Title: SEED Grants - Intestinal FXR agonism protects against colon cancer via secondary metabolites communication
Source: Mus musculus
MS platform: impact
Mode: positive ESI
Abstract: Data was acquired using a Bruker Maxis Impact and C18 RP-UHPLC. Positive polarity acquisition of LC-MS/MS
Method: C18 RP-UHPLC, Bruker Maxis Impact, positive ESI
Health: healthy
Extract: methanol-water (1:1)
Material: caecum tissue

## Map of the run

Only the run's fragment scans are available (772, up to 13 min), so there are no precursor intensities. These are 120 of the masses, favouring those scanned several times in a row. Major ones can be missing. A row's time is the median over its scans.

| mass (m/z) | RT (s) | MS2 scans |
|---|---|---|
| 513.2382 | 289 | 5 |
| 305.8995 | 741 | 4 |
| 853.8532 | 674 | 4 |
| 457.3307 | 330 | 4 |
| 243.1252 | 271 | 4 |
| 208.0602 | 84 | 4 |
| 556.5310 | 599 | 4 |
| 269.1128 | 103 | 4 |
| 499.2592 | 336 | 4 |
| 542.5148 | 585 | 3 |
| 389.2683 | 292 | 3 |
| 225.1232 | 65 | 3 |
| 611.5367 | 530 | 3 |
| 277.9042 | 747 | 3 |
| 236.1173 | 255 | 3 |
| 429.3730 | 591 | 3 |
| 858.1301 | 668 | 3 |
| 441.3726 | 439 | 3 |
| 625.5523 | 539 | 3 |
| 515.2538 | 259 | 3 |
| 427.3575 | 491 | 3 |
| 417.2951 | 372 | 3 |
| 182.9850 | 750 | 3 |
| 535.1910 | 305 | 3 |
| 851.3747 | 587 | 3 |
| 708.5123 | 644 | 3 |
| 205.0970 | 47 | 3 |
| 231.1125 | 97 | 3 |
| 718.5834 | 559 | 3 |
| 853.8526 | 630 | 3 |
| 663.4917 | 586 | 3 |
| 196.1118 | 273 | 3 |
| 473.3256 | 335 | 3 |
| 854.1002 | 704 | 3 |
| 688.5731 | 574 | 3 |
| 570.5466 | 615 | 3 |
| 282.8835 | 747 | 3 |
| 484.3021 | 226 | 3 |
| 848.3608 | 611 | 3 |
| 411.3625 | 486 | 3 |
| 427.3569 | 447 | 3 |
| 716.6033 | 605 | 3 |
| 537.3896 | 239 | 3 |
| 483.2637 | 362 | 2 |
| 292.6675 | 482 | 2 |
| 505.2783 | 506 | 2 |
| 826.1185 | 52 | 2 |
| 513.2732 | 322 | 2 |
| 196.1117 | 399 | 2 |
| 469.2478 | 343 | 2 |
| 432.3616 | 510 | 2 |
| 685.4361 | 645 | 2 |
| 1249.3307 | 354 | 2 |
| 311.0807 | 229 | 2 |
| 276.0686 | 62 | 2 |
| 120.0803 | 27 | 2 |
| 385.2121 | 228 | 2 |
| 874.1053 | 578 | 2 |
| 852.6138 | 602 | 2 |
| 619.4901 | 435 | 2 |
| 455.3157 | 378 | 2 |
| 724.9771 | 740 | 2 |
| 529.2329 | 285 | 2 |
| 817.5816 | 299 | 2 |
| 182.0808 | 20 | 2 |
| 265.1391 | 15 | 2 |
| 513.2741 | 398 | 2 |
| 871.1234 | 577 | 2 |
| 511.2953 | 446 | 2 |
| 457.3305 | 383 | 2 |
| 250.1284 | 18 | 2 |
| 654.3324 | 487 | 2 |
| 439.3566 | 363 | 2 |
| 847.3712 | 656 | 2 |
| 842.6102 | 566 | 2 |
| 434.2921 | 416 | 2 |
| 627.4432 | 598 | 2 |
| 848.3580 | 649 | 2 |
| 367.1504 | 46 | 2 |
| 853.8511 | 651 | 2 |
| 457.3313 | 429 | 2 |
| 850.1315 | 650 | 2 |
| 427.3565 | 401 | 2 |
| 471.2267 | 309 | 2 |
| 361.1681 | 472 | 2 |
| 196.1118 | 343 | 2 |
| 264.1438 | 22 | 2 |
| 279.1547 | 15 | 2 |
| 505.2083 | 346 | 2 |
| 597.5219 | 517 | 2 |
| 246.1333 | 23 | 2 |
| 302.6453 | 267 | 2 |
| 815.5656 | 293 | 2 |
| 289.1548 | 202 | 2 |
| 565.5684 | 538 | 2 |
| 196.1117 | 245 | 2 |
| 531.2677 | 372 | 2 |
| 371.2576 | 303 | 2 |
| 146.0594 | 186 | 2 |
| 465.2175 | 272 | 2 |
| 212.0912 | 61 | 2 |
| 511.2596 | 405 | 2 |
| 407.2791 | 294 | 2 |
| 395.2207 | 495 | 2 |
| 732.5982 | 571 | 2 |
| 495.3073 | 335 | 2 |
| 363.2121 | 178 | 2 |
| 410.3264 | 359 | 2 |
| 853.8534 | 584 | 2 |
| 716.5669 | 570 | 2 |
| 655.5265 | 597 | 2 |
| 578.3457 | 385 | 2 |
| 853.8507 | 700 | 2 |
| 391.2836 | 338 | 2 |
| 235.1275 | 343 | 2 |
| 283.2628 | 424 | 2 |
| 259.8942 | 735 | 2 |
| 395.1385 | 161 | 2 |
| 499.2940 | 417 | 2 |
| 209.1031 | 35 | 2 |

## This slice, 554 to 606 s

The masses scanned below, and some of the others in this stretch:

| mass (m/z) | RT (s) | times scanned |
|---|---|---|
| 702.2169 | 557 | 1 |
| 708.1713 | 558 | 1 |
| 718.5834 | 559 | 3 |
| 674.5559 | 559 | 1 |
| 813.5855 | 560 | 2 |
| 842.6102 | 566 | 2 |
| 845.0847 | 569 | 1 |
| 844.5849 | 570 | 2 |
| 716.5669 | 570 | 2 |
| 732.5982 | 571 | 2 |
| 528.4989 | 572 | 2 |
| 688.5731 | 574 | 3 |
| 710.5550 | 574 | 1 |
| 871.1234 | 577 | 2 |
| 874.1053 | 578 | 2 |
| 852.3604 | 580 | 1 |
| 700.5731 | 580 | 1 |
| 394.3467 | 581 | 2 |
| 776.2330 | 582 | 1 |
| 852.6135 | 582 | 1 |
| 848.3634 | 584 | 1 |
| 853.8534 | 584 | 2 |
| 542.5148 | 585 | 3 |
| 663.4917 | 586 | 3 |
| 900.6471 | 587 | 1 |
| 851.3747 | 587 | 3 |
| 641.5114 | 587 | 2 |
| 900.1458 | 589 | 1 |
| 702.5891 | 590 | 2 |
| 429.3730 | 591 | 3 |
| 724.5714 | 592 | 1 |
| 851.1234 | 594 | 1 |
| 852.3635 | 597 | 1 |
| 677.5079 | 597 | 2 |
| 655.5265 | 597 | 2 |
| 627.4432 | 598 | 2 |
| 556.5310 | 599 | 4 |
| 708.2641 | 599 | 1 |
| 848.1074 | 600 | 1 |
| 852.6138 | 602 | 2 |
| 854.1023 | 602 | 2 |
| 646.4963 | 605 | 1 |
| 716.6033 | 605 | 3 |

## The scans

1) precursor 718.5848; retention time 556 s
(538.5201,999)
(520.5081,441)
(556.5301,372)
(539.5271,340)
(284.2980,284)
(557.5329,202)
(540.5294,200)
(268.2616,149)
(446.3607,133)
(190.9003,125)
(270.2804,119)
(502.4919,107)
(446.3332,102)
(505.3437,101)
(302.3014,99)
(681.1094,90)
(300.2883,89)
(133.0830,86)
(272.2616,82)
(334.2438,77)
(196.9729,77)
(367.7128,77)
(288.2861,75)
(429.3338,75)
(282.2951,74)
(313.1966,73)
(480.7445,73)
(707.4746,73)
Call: Ion formula probably C40H80NO9+.

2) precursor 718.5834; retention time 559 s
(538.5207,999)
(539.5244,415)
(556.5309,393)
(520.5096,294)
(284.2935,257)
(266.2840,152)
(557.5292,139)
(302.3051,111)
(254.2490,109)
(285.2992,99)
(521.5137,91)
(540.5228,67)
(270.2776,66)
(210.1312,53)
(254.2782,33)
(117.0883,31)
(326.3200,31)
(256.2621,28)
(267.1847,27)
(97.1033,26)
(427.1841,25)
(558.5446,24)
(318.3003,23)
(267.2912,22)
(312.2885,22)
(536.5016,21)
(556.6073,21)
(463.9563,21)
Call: Composition C40H80NO9+; not identified further.

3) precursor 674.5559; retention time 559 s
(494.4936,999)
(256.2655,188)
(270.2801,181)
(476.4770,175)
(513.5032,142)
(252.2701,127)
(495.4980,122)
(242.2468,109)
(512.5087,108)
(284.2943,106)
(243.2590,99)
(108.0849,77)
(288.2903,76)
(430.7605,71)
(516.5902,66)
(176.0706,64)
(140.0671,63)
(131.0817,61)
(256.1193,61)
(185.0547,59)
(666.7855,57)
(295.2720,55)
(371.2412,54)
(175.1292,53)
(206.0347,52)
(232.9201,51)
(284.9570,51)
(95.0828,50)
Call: Probably HexCer 32:0;O2, C38H75NO8, as [M+H]+. (p = 0.76).
Fragment ions:
m/z 176.0706 C10H10NO2+
m/z 242.2468 C15H32NO+
m/z 284.2943 C18H38NO+
m/z 494.4936 C32H64NO2+
m/z 513.5032 C36H65O+

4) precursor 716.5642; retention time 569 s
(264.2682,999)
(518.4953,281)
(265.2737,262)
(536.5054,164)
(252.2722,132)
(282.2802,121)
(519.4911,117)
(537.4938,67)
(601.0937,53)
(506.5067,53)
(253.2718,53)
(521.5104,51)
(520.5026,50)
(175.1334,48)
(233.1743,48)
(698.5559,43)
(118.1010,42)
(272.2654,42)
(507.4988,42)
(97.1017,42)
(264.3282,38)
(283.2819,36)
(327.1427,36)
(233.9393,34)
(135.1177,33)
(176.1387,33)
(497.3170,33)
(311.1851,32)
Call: Probably HexCer 34:1;O3, C40H77NO9, as [M+H]+. A better scan would help confirm this. (p = 0.70).
Fragment ions:
m/z 97.1017 C7H13+
m/z 233.1743 C12H25O4+
m/z 264.2682 C18H34N+
m/z 519.4911 C38H63+
m/z 698.5559 C40H76NO8+ loss of H2O

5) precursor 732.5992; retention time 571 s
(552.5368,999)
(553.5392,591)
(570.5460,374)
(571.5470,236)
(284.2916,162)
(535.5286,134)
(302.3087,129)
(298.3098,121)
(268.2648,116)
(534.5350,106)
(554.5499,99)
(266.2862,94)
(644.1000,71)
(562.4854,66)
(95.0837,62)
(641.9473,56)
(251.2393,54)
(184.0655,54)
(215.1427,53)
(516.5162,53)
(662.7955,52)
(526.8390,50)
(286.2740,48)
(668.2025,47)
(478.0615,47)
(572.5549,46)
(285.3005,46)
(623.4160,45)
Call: Ion formula probably C41H82NO9+. A better scan would help confirm this.

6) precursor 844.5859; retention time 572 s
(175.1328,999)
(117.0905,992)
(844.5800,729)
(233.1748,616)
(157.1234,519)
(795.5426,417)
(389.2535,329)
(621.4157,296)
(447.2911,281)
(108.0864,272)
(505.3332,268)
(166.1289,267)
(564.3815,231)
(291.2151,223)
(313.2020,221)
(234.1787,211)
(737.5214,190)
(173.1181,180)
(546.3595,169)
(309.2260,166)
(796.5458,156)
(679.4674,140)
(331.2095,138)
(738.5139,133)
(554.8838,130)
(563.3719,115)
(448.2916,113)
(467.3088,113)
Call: Fragments with one fitting formula: 117.0905 C6H13O2+.

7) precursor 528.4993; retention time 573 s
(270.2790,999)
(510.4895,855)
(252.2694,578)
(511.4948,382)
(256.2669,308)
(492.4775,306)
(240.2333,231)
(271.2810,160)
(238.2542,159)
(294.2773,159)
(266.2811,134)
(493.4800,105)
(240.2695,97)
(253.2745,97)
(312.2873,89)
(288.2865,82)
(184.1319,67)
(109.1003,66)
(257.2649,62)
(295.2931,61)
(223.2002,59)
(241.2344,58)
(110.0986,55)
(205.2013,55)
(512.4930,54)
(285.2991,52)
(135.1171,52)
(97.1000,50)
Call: Ion formula probably C32H66NO4+. A better scan would help confirm this.

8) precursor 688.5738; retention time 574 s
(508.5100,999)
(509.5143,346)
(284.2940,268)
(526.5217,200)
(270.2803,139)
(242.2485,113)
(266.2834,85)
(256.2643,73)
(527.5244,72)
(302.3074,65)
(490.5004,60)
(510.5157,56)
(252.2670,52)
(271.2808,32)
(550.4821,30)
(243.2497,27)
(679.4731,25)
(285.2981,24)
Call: Composition C39H78NO8+; not identified further. A better scan would help confirm this.

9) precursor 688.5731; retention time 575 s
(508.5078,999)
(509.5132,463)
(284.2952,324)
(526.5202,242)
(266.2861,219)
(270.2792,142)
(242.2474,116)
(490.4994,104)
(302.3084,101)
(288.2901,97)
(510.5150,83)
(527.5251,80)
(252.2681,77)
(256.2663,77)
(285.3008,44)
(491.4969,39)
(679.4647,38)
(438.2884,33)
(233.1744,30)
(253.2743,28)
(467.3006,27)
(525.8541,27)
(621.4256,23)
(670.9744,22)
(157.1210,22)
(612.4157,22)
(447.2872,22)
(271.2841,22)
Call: Tentatively the lipid HexCer 33:0;O2 (C39H77NO8, [M+H]+). (p = 0.64).
Fragment ions:
m/z 242.2474 C15H32NO+
m/z 252.2681 C17H34N+
m/z 270.2792 C17H36NO+
m/z 508.5078 C33H66NO2+

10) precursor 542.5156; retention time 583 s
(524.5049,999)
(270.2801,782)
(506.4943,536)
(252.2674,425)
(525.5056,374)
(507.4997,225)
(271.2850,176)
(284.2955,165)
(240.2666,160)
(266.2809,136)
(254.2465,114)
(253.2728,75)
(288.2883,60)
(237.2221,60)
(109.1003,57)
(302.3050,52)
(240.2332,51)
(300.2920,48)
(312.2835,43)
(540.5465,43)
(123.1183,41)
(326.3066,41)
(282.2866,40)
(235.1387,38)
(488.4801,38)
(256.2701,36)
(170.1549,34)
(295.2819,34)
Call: Ion formula probably C33H68NO4+. A better scan would help confirm this.

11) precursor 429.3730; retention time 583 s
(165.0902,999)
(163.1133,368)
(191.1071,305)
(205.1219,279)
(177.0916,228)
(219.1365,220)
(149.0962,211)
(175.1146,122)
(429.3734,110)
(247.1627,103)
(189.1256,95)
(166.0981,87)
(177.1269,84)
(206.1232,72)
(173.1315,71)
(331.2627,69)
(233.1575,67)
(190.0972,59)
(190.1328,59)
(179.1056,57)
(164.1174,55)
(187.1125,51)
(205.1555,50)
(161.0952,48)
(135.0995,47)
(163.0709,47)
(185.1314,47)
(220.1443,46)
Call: Composition C29H49O2+; not identified further. A better scan would help confirm this. (p = 0.97).
Fragment ions:
m/z 149.0962 C10H13O+
m/z 161.0952 C11H13O+
m/z 165.0902 C10H13O2+
m/z 173.1315 C13H17+
m/z 177.1269 C12H17O+
m/z 179.1056 C11H15O2+
m/z 185.1314 C14H17+
m/z 205.1219 C13H17O2+
m/z 219.1365 C14H19O2+
m/z 331.2627 C22H35O2+ loss of C7H14
m/z 429.3734 C29H49O2+ (precursor)

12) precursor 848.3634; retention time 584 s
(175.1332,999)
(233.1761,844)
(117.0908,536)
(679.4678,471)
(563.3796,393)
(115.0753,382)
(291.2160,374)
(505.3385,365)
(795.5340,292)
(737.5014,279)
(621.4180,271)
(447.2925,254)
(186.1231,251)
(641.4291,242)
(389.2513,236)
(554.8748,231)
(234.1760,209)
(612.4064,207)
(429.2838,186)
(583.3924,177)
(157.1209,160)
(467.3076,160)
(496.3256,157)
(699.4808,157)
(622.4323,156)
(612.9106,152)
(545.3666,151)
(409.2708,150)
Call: Fragments with one fitting formula: 117.0908 C6H13O2+, 115.0753 C6H11O2+.

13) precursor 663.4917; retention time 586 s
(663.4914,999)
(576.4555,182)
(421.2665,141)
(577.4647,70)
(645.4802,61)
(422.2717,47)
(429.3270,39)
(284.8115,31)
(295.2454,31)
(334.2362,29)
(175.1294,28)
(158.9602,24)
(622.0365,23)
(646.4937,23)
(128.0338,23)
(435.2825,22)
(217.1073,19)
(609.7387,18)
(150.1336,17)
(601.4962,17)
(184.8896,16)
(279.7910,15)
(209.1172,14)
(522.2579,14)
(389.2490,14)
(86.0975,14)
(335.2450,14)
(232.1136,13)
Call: Ion formula probably C36H68N2NaO7+. (p = 0.80).
Fragment ions:
m/z 128.0338 C5H6NO3+
m/z 209.1172 C12H17O3+
m/z 217.1073 C10H17O5+
m/z 334.2362 C20H32NO3+
m/z 389.2490 C18H38NaO7+
m/z 421.2665 C21H38N2NaO5+
m/z 429.3270 C21H46N2NaO5+
m/z 435.2825 C22H40N2NaO5+
m/z 576.4555 C33H63NNaO5+ loss of C3H5NO2
m/z 645.4802 C36H66N2NaO6+ loss of H2O
m/z 663.4914 C36H68N2NaO7+ (precursor)
Candidates for C36H68N2O7 [M+Na]+, with the chance of each:
40% CC(C)CCCCCCCCCCCC(=O)OC(CCCCCCCCCCC(C)C)CC(=O)NCC(=O)NC(CO)C(=O)O
9% Topostin D (D640), CCCCCCCCCCCCCC(CC(=O)NCC(=O)NC(CO)C(=O)O)OC(=O)CCCCCCCCCCCC(C)C
51% none of these

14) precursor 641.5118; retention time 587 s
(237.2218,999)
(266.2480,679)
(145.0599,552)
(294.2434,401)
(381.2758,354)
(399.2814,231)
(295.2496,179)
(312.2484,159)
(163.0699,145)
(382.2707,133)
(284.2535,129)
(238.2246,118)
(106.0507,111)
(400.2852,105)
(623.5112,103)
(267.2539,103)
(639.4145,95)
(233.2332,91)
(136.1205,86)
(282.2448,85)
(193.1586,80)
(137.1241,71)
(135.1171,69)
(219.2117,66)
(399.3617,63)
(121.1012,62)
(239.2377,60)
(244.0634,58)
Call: Ion formula probably C36H69N2O7+. A better scan would help confirm this.

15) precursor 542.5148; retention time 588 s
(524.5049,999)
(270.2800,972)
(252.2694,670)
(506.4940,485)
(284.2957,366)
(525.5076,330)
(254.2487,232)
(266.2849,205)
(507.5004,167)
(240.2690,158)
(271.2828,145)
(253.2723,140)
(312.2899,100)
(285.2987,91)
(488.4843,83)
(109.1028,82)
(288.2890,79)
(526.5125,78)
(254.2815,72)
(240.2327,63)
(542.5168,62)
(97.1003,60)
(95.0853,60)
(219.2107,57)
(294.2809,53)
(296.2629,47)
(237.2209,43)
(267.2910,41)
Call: Ion formula probably C33H68NO4+. A better scan would help confirm this.

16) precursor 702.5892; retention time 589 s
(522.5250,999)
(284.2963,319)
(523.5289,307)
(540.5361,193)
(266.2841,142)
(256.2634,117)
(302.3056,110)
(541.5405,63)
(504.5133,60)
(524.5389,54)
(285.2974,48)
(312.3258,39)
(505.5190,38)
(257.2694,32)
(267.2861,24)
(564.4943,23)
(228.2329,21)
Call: Tentatively the lipid HexCer 34:0;O2 (C40H79NO8, [M+H]+). (p = 0.64).
Fragment ions:
m/z 256.2634 C16H34NO+
m/z 266.2841 C18H36N+
m/z 302.3056 C18H40NO2+
m/z 504.5133 C34H66NO+
m/z 522.5250 C34H68NO2+
m/z 524.5389 C34H70NO2+

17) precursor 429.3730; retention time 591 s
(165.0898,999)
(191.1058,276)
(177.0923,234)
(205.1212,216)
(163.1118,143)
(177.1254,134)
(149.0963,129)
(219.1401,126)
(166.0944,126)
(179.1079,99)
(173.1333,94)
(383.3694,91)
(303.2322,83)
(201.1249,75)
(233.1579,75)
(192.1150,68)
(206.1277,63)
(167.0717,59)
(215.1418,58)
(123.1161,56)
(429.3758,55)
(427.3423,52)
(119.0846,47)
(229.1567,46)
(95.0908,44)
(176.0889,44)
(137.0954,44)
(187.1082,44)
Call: Composition C29H49O2+; not identified further. A better scan would help confirm this. (p = 0.94).
Fragment ions:
m/z 119.0846 C9H11+
m/z 123.1161 C9H15+
m/z 137.0954 C9H13O+
m/z 149.0963 C10H13O+
m/z 163.1118 C11H15O+
m/z 165.0898 C10H13O2+
m/z 191.1058 C12H15O2+
m/z 205.1212 C13H17O2+
m/z 215.1418 C15H19O+
m/z 303.2322 C20H31O2+
m/z 429.3758 C29H49O2+ (precursor)

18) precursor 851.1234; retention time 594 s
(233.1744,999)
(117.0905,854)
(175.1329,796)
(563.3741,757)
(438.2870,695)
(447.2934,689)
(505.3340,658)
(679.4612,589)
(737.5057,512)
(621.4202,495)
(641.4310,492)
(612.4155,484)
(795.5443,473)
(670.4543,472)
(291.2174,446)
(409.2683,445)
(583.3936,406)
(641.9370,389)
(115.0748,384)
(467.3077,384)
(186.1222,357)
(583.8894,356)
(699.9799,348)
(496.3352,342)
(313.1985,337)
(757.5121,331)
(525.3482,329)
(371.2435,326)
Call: Fragments with one fitting formula: 117.0905 C6H13O2+, 115.0748 C6H11O2+.

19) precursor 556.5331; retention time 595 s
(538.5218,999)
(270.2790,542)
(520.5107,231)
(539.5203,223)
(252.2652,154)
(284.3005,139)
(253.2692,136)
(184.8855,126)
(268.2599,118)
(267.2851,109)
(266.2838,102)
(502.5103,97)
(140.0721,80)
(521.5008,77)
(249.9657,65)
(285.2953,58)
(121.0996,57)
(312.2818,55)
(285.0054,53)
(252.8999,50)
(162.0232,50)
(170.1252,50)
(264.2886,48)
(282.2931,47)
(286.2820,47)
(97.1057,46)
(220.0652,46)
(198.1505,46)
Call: Neutral losses: H2O to 538.5218, 2 H2O to 520.5107.

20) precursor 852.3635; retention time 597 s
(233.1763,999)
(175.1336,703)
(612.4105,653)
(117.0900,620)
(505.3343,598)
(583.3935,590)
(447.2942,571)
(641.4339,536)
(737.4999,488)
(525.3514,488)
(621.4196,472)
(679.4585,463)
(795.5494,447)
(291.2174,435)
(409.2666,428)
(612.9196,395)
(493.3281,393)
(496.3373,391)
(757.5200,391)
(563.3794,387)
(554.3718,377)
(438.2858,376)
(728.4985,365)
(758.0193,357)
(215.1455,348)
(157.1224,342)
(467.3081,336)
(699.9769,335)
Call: Fragments with one fitting formula: 157.1224 C9H17O2+.

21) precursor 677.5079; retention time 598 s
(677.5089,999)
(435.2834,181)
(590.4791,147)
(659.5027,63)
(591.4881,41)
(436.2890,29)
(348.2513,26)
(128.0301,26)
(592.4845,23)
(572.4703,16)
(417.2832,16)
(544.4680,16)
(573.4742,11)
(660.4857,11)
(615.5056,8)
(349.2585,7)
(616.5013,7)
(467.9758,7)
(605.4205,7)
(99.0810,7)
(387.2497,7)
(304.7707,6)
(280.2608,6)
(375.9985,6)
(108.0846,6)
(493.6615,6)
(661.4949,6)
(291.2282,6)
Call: C37H70N2NaO7+; most likely C37H70N2O7 as [M+Na]+. No structure assigned.

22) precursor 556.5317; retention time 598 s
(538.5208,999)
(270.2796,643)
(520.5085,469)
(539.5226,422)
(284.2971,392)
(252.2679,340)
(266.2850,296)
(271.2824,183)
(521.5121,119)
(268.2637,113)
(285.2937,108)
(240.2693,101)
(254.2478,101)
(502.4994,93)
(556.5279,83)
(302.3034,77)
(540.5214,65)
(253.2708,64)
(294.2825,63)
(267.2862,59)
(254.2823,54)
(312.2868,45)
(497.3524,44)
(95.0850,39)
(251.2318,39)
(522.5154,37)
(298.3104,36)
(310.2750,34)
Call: Composition C34H70NO4+; not identified further. A better scan would help confirm this.

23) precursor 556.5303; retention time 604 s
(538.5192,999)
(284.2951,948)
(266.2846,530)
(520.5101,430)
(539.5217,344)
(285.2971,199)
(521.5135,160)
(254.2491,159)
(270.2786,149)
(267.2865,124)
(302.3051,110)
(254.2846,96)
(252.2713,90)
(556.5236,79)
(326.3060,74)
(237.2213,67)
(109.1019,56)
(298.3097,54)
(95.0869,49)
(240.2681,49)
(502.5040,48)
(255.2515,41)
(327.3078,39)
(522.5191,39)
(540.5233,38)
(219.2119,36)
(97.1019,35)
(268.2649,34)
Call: Probably Cer 34:0;O3, C34H69NO4, as [M+H]+. (p = 0.86).
Fragment ions:
m/z 237.2213 C16H29O+
m/z 240.2681 C16H34N+
m/z 270.2786 C17H36NO+
m/z 284.2951 C18H38NO+
m/z 298.3097 C19H40NO+
m/z 302.3051 C18H40NO2+
m/z 538.5192 C34H68NO3+ loss of H2O
m/z 556.5236 C34H70NO4+ (precursor)

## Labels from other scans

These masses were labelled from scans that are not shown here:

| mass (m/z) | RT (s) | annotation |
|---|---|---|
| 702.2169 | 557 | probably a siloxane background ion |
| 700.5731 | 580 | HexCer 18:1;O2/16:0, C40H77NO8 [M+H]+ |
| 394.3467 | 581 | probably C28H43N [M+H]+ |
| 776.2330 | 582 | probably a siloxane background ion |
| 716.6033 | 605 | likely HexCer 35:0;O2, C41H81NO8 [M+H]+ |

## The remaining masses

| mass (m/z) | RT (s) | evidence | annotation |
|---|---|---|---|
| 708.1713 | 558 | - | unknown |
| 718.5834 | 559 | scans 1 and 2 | tentatively C40H80NO9+ |
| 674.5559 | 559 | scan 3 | likely HexCer 32:0;O2, C38H75NO8 [M+H]+ |
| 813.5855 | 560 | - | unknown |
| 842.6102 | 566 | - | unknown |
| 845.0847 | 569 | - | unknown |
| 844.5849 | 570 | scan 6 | unknown |
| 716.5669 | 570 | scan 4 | likely HexCer 34:1;O3, C40H77NO9 [M+H]+ |
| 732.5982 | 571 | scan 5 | tentatively C41H82NO9+ |
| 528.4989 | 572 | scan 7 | tentatively C32H66NO4+ |
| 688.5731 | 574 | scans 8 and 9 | tentatively HexCer 33:0;O2, C39H77NO8 [M+H]+ |
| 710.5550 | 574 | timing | probably [M+Na]+ of the molecule that gives 688.5731 (tentatively HexCer 33:0;O2) |
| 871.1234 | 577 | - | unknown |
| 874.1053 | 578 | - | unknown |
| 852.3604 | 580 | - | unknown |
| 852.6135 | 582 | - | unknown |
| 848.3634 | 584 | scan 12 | unknown |
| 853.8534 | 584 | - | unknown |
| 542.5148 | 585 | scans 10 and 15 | tentatively C33H68NO4+ |
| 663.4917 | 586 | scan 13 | tentatively C36H68N2NaO7+ |
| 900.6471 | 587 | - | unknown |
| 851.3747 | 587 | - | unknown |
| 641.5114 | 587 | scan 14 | tentatively C36H69N2O7+ |
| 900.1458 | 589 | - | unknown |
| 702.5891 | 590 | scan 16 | tentatively HexCer 34:0;O2, C40H79NO8 [M+H]+ |
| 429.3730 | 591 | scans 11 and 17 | probably C29H49O2+ |
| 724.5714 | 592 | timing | probably [M+Na]+ of the molecule that gives 702.5891 (tentatively HexCer 34:0;O2) |
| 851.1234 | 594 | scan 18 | unknown |
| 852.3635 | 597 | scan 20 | unknown |
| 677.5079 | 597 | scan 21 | probably C37H70N2O7 [M+Na]+ |
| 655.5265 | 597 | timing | probably [M+H]+ of the molecule that gives 677.5079 (C37H70N2O7) |
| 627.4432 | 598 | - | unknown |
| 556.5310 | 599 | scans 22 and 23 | likely Cer 34:0;O3, C34H69NO4 [M+H]+ |
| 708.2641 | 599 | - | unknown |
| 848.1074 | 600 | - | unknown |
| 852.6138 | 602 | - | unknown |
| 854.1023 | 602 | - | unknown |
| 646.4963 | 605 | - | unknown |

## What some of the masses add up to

- At 574 s, 2 masses probably come from one molecule, tentatively HexCer 33:0;O2 (C39H77NO8): 688.5731 [M+H]+ and 710.5550 [M+Na]+.
- At 590 s, 2 masses probably come from one molecule, tentatively HexCer 34:0;O2 (C40H79NO8): 702.5891 [M+H]+ and 724.5714 [M+Na]+.
- At 597 s, 2 masses probably come from one molecule, C37H70N2O7: 677.5079 [M+Na]+ and 655.5265 [M+H]+.